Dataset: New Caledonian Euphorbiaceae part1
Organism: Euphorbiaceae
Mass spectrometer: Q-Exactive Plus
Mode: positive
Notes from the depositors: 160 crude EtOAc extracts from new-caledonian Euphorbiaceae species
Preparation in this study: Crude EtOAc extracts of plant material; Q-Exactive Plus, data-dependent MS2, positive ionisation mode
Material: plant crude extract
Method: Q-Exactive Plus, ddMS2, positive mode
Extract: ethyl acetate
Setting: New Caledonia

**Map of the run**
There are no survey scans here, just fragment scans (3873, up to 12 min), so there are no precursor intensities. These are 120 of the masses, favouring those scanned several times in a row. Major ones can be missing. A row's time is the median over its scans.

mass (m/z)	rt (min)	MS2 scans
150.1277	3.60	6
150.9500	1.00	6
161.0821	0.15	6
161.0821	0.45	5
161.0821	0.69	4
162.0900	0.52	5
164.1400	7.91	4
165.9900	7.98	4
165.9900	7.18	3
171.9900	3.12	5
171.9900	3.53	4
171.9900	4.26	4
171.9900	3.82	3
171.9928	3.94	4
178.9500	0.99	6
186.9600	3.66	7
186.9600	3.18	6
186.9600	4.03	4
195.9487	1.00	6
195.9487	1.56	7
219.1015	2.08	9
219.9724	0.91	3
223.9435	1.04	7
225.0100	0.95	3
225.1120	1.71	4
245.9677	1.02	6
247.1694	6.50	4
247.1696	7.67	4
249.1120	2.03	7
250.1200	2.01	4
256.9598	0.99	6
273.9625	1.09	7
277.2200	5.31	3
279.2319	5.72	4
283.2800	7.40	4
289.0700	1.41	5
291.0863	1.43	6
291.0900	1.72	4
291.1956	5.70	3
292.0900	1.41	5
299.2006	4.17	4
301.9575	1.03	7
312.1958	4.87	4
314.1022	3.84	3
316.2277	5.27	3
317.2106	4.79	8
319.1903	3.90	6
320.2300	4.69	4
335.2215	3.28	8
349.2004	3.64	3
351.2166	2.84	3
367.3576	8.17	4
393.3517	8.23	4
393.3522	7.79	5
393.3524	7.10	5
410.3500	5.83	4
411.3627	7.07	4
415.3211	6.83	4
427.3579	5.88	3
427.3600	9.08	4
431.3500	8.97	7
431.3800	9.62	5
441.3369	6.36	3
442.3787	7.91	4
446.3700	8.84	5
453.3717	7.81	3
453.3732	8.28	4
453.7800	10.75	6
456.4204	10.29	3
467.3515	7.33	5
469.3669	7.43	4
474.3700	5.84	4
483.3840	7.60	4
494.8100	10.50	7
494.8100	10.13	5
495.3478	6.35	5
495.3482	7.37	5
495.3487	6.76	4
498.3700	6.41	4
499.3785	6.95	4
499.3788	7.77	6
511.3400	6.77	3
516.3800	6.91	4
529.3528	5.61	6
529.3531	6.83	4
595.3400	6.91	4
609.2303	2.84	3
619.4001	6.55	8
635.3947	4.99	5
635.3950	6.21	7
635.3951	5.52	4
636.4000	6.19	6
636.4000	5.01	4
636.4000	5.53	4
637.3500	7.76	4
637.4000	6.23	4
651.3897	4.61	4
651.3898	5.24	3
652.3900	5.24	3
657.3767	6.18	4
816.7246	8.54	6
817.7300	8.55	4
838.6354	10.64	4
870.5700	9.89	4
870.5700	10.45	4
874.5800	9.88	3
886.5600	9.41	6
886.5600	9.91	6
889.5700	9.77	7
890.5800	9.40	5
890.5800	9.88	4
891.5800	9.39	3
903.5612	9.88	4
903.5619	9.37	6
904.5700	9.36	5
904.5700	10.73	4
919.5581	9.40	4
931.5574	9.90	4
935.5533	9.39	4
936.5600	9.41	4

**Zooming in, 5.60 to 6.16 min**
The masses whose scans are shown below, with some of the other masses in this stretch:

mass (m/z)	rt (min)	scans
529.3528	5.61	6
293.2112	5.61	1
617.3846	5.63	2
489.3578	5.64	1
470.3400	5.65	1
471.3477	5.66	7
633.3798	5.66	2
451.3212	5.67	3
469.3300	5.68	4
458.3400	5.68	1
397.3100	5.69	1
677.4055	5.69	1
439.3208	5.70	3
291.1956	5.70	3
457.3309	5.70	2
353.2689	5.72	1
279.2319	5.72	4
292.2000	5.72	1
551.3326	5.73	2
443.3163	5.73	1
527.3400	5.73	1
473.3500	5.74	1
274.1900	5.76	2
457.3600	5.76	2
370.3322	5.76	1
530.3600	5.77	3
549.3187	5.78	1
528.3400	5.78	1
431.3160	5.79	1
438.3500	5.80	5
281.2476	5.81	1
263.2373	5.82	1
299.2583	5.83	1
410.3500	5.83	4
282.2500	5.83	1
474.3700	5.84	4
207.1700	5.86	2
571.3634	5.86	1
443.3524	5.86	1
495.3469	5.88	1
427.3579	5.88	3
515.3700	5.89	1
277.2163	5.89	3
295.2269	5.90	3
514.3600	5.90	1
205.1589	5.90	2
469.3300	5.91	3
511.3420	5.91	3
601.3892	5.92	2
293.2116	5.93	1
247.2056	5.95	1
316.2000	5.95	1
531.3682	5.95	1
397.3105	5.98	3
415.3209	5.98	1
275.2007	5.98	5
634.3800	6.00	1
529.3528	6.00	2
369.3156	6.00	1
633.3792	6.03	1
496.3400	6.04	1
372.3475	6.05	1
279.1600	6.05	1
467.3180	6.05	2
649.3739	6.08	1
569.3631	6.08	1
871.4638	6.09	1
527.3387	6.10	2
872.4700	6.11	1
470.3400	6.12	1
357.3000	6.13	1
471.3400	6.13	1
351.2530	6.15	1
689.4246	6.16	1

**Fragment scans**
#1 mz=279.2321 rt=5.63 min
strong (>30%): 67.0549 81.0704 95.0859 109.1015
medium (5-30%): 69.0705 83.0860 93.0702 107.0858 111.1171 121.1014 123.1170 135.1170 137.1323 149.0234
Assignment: Assigned ions: 95.0859 C7H11+, 81.0704 C6H9+, 67.0549 C5H7+. C18H32O3, seen as [M+H-H2O]+: FA 18:2;O. Class: fatty acid.

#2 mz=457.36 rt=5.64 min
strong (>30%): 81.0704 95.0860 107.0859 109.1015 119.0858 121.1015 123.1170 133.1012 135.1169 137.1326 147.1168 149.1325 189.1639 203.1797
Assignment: By mass alone: 119.0858 C9H11+, 109.1015 C8H13+, 107.0859 C8H11+, 95.0860 C7H11+, 81.0704 C6H9+. No confident formula. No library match.

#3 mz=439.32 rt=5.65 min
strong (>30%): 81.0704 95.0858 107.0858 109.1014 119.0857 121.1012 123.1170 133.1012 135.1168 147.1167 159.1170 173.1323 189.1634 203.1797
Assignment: By mass alone: 119.0857 C9H11+, 109.1014 C8H13+, 107.0858 C8H11+, 95.0858 C7H11+, 81.0704 C6H9+. No confident formula. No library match.

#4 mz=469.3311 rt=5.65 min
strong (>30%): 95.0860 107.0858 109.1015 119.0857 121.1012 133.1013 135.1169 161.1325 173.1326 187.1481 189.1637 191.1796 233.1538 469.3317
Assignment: [M+H]+ of C30H44O4; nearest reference CC1(C(=O)O)CCC2(C)CCC3(C)C(=C2C1)CC(=O)C1C2(C)CCC(=O)C(C)(C)C2CCC13C, or a close isomer.

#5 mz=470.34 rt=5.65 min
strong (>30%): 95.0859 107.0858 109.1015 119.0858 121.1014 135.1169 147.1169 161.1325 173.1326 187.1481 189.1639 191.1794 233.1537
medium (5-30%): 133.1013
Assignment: By mass alone: 173.1326 C13H17+, 161.1325 C12H17+, 109.1015 C8H13+, 107.0858 C8H11+, 95.0859 C7H11+. No confident formula. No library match.

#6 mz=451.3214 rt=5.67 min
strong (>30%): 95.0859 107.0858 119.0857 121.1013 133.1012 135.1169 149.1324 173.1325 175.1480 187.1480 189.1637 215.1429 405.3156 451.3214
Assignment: Peaks explained: 405.3156 C29H41O+, 189.1637 C14H21+, 175.1480 C13H19+. Tentative: Dysolenticin B (C30H42O3, [M+H]+), CC(C)=CC1C=C(C2CCC3(C)C4=CCC5C(C)(C)C(=O)CCC5(C)C4CCC23C)C(=O)O1, or a close isomer. Class: Lipids and lipid-like molecules / Prenol lipids.

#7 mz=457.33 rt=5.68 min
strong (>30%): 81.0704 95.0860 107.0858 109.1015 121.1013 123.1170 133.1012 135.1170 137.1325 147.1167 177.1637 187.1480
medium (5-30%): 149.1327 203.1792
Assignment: By mass alone: 137.1325 C10H17+, 109.1015 C8H13+, 107.0858 C8H11+, 95.0860 C7H11+, 81.0704 C6H9+. No confident formula. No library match.

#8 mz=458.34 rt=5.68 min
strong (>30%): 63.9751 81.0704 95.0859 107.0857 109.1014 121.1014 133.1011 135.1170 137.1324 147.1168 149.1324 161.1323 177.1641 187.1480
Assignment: By mass alone: 161.1323 C12H17+, 109.1014 C8H13+, 107.0857 C8H11+, 95.0859 C7H11+, 81.0704 C6H9+. No confident formula. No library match.

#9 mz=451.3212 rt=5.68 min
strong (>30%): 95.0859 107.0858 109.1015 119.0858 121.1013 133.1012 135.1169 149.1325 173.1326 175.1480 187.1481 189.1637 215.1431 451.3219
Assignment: Assigned product ions: 189.1637 C14H21+, 187.1481 C14H19+, 175.1480 C13H19+. [M+H]+ of C30H42O3. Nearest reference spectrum Dysolenticin B, CC(C)=CC1C=C(C2CCC3(C)C4=CCC5C(C)(C)C(=O)CCC5(C)C4CCC23C)C(=O)O1; the fit is partial, so an isomer is as likely. Class: Lipids and lipid-like molecules > Prenol lipids.

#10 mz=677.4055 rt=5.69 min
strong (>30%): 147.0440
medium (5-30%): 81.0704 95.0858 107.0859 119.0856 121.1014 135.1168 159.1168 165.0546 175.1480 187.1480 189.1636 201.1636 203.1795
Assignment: By mass alone: 159.1168 C12H15+, 119.0856 C9H11+, 107.0859 C8H11+, 95.0858 C7H11+, 81.0704 C6H9+. No confident formula. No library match.

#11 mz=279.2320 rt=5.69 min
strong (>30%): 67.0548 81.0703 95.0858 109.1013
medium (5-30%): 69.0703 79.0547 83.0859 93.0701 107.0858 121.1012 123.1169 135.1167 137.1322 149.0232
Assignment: Assigned product ions: 109.1013 C8H13+, 95.0858 C7H11+, 81.0703 C6H9+, 67.0548 C5H7+. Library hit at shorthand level: FA 18:3 | C18H30O2 | [M+H]+. The chain is known only by its carbons and double bonds. Class: fatty acid.

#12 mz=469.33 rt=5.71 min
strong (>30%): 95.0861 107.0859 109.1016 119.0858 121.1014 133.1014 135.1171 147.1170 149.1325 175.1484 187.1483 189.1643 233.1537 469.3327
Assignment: Fragment formulas: 189.1643 C14H21+, 187.1483 C14H19+, 175.1484 C13H19+, 119.0858 C9H11+, 107.0859 C8H11+, 95.0861 C7H11+. C30H44O4, [M+H]+: CC1(C(=O)O)CCC2(C)CCC3(C)C(=C2C1)CC(=O)C1C2(C)CCC(=O)C(C)(C)C2CCC13C or an isomer (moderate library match).

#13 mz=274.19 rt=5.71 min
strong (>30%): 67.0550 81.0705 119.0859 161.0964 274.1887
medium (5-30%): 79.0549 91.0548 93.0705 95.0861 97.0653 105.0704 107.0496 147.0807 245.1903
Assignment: By mass alone: 119.0859 C9H11+, 97.0653 C6H9O+, 95.0861 C7H11+, 81.0705 C6H9+, 79.0549 C6H7+. No confident formula. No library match.

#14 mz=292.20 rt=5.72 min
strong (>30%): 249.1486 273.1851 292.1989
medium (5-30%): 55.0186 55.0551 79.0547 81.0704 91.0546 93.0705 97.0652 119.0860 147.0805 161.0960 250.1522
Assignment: Composition C18H27O3+; not identified further. The selected precursor is its M+1 isotope peak.

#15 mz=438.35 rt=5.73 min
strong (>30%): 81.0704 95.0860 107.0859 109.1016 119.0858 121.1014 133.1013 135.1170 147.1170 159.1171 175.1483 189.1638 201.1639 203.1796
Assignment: By mass alone: 119.0858 C9H11+, 109.1016 C8H13+, 107.0859 C8H11+, 95.0860 C7H11+, 81.0704 C6H9+. No confident formula. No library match.

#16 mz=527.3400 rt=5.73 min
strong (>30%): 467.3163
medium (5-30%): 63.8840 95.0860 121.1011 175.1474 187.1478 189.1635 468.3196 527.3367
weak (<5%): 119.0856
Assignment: By mass alone: 95.0860 C7H11+. No confident formula. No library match.

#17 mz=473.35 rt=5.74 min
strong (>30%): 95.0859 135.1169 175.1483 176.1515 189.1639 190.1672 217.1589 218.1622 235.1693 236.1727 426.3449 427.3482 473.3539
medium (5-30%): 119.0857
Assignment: By mass alone: 119.0857 C9H11+, 95.0859 C7H11+. No confident formula. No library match.

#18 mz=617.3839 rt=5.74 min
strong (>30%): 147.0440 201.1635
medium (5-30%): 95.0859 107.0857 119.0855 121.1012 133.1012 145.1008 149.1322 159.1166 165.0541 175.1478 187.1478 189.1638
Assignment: By mass alone: 159.1166 C12H15+, 149.1322 C11H17+, 119.0855 C9H11+, 107.0857 C8H11+, 95.0859 C7H11+. No confident formula. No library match.

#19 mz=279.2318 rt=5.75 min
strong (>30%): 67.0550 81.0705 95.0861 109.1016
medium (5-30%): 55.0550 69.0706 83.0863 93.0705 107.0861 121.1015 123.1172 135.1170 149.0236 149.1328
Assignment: Fragments: 123.1172 C9H15+, 109.1016 C8H13+, 95.0861 C7H11+, 81.0705 C6H9+, 69.0706 C5H9+, 67.0550 C5H7+. Lipid FA 18:2;O (C18H32O3, [M+H-H2O]+), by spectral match. Compound class: fatty acid.

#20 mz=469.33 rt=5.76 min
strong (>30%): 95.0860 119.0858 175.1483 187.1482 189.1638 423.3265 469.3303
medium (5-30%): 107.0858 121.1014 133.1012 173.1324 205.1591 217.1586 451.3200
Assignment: The precursor loses CH2O2 (formic acid (or H2O + CO)) to 423.3265. Level 3: C30H44O4 | [M+H]+ | CC1(C(=O)O)CCC2(C)CCC3(C)C(=C2C1)CC(=O)C1C2(C)CCC(=O)C(C)(C)C2CCC13C or isomer

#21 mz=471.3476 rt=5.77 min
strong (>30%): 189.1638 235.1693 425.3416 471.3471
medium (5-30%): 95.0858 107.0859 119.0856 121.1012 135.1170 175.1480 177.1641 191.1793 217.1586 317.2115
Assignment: Losses: CH2O2 (formic acid (or H2O + CO)) to 425.3416. Level 3: C30H46O4 | [M+H]+ | enoxolone or isomer | C1CC2(C)CCC(C)(C(=O)O)CC2C2=CC(=O)C3C4(C)CCC(O)C(C)(C)C4CCC3(C)C12C Ambiguous: CC1(C(=O)O)CCC2(C)CCC3(C)C(=C2C1)CC(=O)C1C2(C)CCC(O)C(C)(C)C2CCC13C fits too. Class: Prenol lipids.

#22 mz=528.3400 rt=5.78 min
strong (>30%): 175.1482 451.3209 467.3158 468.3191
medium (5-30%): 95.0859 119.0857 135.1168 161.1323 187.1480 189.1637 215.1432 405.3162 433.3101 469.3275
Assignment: C32H47O6+; most likely C32H46O6 as [M+H]+. No structure assigned. The selected precursor is its M+1 isotope peak.

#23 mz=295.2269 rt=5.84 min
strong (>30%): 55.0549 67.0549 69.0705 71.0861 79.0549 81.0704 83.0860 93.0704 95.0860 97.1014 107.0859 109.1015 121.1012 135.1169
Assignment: Fragment formulas: 93.0704 C7H9+, 81.0704 C6H9+, 67.0549 C5H7+. C18H30O3, seen as [M+H]+: FA 18:3;O. Belongs to fatty acid.

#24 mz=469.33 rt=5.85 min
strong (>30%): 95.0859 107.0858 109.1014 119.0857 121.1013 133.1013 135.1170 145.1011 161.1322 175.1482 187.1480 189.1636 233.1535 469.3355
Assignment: Fragment formulas: 189.1636 C14H21+, 175.1482 C13H19+, 119.0857 C9H11+, 109.1014 C8H13+, 107.0858 C8H11+, 95.0859 C7H11+. C30H44O4, [M+H]+: CC1(C(=O)O)CCC2(C)CCC3(C)C(=C2C1)CC(=O)C1C2(C)CCC(=O)C(C)(C)C2CCC13C or an isomer (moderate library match).

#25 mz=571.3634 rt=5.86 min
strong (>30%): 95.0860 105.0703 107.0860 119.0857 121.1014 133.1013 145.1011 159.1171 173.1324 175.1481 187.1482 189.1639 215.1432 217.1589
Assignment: Assigned product ions: 189.1639 C14H21+, 187.1482 C14H19+, 175.1481 C13H19+, 119.0857 C9H11+. Formula C34H50O7, ion [M+H]+. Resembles carbenoxolone (C(CC(=O)O)C(=O)OC1CCC2(C)C(CCC3(C)C2C(=O)C=C2C4CC(C)(C(=O)O)CCC4(C)CCC23C)C1(C)C) but not peak for peak; possibly an isomer. Compound class: Prenol lipids.

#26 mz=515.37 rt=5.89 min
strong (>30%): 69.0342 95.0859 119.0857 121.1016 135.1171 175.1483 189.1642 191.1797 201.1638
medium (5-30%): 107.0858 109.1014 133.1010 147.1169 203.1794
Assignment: By mass alone: 119.0857 C9H11+, 109.1014 C8H13+, 107.0858 C8H11+, 95.0859 C7H11+, 69.0342 C4H5O+. No confident formula. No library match.

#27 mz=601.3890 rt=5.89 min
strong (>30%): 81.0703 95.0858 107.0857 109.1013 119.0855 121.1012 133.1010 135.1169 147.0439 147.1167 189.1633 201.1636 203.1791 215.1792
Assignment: By mass alone: 119.0855 C9H11+, 109.1013 C8H13+, 107.0857 C8H11+, 95.0858 C7H11+, 81.0703 C6H9+. No confident formula. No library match.

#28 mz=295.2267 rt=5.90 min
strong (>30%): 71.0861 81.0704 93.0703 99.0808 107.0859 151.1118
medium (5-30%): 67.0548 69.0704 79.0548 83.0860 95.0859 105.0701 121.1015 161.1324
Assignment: C18H30O3, seen as [M+H]+: FA 18:3;O. Class: fatty acid.

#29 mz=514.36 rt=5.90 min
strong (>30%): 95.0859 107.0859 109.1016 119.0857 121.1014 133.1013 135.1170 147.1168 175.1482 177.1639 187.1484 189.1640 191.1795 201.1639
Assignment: By mass alone: 119.0857 C9H11+, 109.1016 C8H13+, 107.0859 C8H11+, 95.0859 C7H11+. No confident formula. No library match.

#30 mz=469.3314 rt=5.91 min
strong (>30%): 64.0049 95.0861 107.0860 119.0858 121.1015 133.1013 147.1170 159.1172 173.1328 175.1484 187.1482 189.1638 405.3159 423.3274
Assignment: Peaks explained: 189.1638 C14H21+, 175.1484 C13H19+, 119.0858 C9H11+. C30H44O4, [M+H]+: CC1(C(=O)O)CCC2(C)CCC3(C)C(=C2C1)CC(=O)C1C2(C)CCC(=O)C(C)(C)C2CCC13C or an isomer (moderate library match).

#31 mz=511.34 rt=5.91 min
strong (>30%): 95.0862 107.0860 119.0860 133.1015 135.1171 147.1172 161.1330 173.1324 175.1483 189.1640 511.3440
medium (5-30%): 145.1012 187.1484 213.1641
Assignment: By mass alone: 173.1324 C13H17+, 161.1330 C12H17+, 119.0860 C9H11+, 107.0860 C8H11+, 95.0862 C7H11+. No confident formula. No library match.

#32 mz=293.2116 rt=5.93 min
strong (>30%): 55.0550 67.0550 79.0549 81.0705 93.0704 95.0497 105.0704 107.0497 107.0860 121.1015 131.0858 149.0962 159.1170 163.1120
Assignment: Fragment formulas: 149.0962 C10H13O+, 93.0704 C7H9+. Lipid FA 18:3;O2 (C18H30O4, [M+H-H2O]+), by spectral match. Compound class: fatty acid.

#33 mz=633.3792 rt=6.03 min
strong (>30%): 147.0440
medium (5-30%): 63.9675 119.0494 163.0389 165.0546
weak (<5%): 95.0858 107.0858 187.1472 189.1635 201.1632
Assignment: No confident formula. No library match.

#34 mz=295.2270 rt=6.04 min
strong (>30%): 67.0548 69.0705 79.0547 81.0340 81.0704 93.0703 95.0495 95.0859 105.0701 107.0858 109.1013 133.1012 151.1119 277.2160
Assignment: Fragments: 151.1119 C10H15O+, 69.0705 C5H9+. Lipid FA 18:3;O (C18H30O3, [M+H]+), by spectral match. The places of the oxygens and of any double bond are not determined. Compound class: fatty acid.

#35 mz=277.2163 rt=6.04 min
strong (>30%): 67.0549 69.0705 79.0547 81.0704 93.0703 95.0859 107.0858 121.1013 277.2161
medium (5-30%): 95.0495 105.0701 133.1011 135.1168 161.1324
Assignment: Peaks explained: 107.0858 C8H11+, 93.0703 C7H9+, 81.0704 C6H9+, 79.0547 C6H7+. FA 18:4, C18H28O2, [M+H]+ (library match). Double-bond position and branching are not determined. (fatty acid)

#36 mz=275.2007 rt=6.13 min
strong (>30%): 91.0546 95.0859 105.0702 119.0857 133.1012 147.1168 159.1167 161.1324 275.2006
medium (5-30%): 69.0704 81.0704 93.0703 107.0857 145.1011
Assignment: Peaks explained: 161.1324 C12H17+, 159.1167 C12H15+, 119.0857 C9H11+, 105.0702 C8H9+, 95.0859 C7H11+, 91.0546 C7H7+. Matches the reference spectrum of FA 18:4;O: C18H28O3, ion [M+H-H2O]+. Compound class: fatty acid.

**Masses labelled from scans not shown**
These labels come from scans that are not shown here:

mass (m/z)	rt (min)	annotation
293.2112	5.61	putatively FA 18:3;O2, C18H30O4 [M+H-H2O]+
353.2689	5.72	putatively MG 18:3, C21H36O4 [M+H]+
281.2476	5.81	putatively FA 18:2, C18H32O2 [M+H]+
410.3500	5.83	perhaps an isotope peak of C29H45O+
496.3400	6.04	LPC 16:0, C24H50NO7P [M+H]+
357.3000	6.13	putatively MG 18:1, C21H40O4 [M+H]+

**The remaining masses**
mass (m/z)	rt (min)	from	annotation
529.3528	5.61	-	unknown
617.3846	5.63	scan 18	unknown
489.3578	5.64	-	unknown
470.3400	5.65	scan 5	unknown
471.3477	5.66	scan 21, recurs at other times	tentatively enoxolone or an isomer, C30H46O4 [M+H]+ (perhaps background, or a peak's tail)
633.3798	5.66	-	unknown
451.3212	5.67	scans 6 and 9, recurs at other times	tentatively Dysolenticin B or an isomer, C30H42O3 [M+H]+ (perhaps background, or a peak's tail)
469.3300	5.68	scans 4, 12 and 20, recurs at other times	tentatively CC1(C(=O)O)CCC2(C)CCC3(C)C(=C2C1)CC(=O)C1C2(C)CCC(=O)C(C)(C)C2CCC13C or an isomer, C30H44O4 [M+H]+ (perhaps background, or a peak's tail)
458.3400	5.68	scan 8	unknown
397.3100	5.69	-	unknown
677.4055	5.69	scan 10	unknown
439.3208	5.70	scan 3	unknown
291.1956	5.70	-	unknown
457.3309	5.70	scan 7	unknown
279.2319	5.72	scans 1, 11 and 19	putatively FA 18:2;O, C18H32O3 [M+H-H2O]+
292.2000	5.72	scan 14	perhaps an isotope peak of C18H27O3+
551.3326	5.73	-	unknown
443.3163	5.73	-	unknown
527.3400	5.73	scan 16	unknown
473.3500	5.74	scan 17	unknown
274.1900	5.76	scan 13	unknown
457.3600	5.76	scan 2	unknown
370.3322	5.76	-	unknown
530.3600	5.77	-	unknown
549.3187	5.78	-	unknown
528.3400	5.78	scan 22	perhaps an isotope peak of C32H47O6+
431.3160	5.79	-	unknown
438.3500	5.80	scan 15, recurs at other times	unknown (perhaps background, or a peak's tail)
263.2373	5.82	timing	probably [M+H-H2O]+ of the molecule that gives 281.2476 (putatively FA 18:2)
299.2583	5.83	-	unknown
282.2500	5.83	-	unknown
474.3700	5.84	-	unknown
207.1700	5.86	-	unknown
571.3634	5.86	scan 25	tentatively carbenoxolone or an isomer, C34H50O7 [M+H]+
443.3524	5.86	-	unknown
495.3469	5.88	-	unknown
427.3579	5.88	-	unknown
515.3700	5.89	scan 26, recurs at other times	unknown (perhaps background, or a peak's tail)
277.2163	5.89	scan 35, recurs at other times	putatively FA 18:4, C18H28O2 [M+H]+ (perhaps background, or a peak's tail)
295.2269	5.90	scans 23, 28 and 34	putatively FA 18:3;O, C18H30O3 [M+H]+
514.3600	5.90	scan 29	unknown
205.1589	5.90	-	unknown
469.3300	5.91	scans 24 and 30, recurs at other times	tentatively CC1(C(=O)O)CCC2(C)CCC3(C)C(=C2C1)CC(=O)C1C2(C)CCC(=O)C(C)(C)C2CCC13C or an isomer, C30H44O4 [M+H]+ (perhaps background, or a peak's tail)
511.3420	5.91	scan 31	unknown
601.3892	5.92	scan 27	unknown
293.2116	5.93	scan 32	putatively FA 18:3;O2, C18H30O4 [M+H-H2O]+
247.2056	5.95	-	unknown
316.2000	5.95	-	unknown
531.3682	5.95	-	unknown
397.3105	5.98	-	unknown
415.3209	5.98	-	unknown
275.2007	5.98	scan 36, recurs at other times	putatively FA 18:4;O, C18H28O3 [M+H-H2O]+ (perhaps background, or a peak's tail)
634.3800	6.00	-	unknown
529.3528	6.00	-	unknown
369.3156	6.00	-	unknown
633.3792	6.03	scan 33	unknown
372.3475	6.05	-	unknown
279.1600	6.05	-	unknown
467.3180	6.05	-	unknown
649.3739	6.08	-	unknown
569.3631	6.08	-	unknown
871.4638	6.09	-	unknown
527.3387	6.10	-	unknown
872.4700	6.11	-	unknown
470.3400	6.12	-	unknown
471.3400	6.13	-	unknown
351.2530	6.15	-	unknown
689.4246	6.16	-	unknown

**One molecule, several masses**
- At 5.81 min, 2 masses probably come from one molecule, putatively FA 18:2 (C18H32O2): 281.2476 [M+H]+ and 263.2373 [M+H-H2O]+.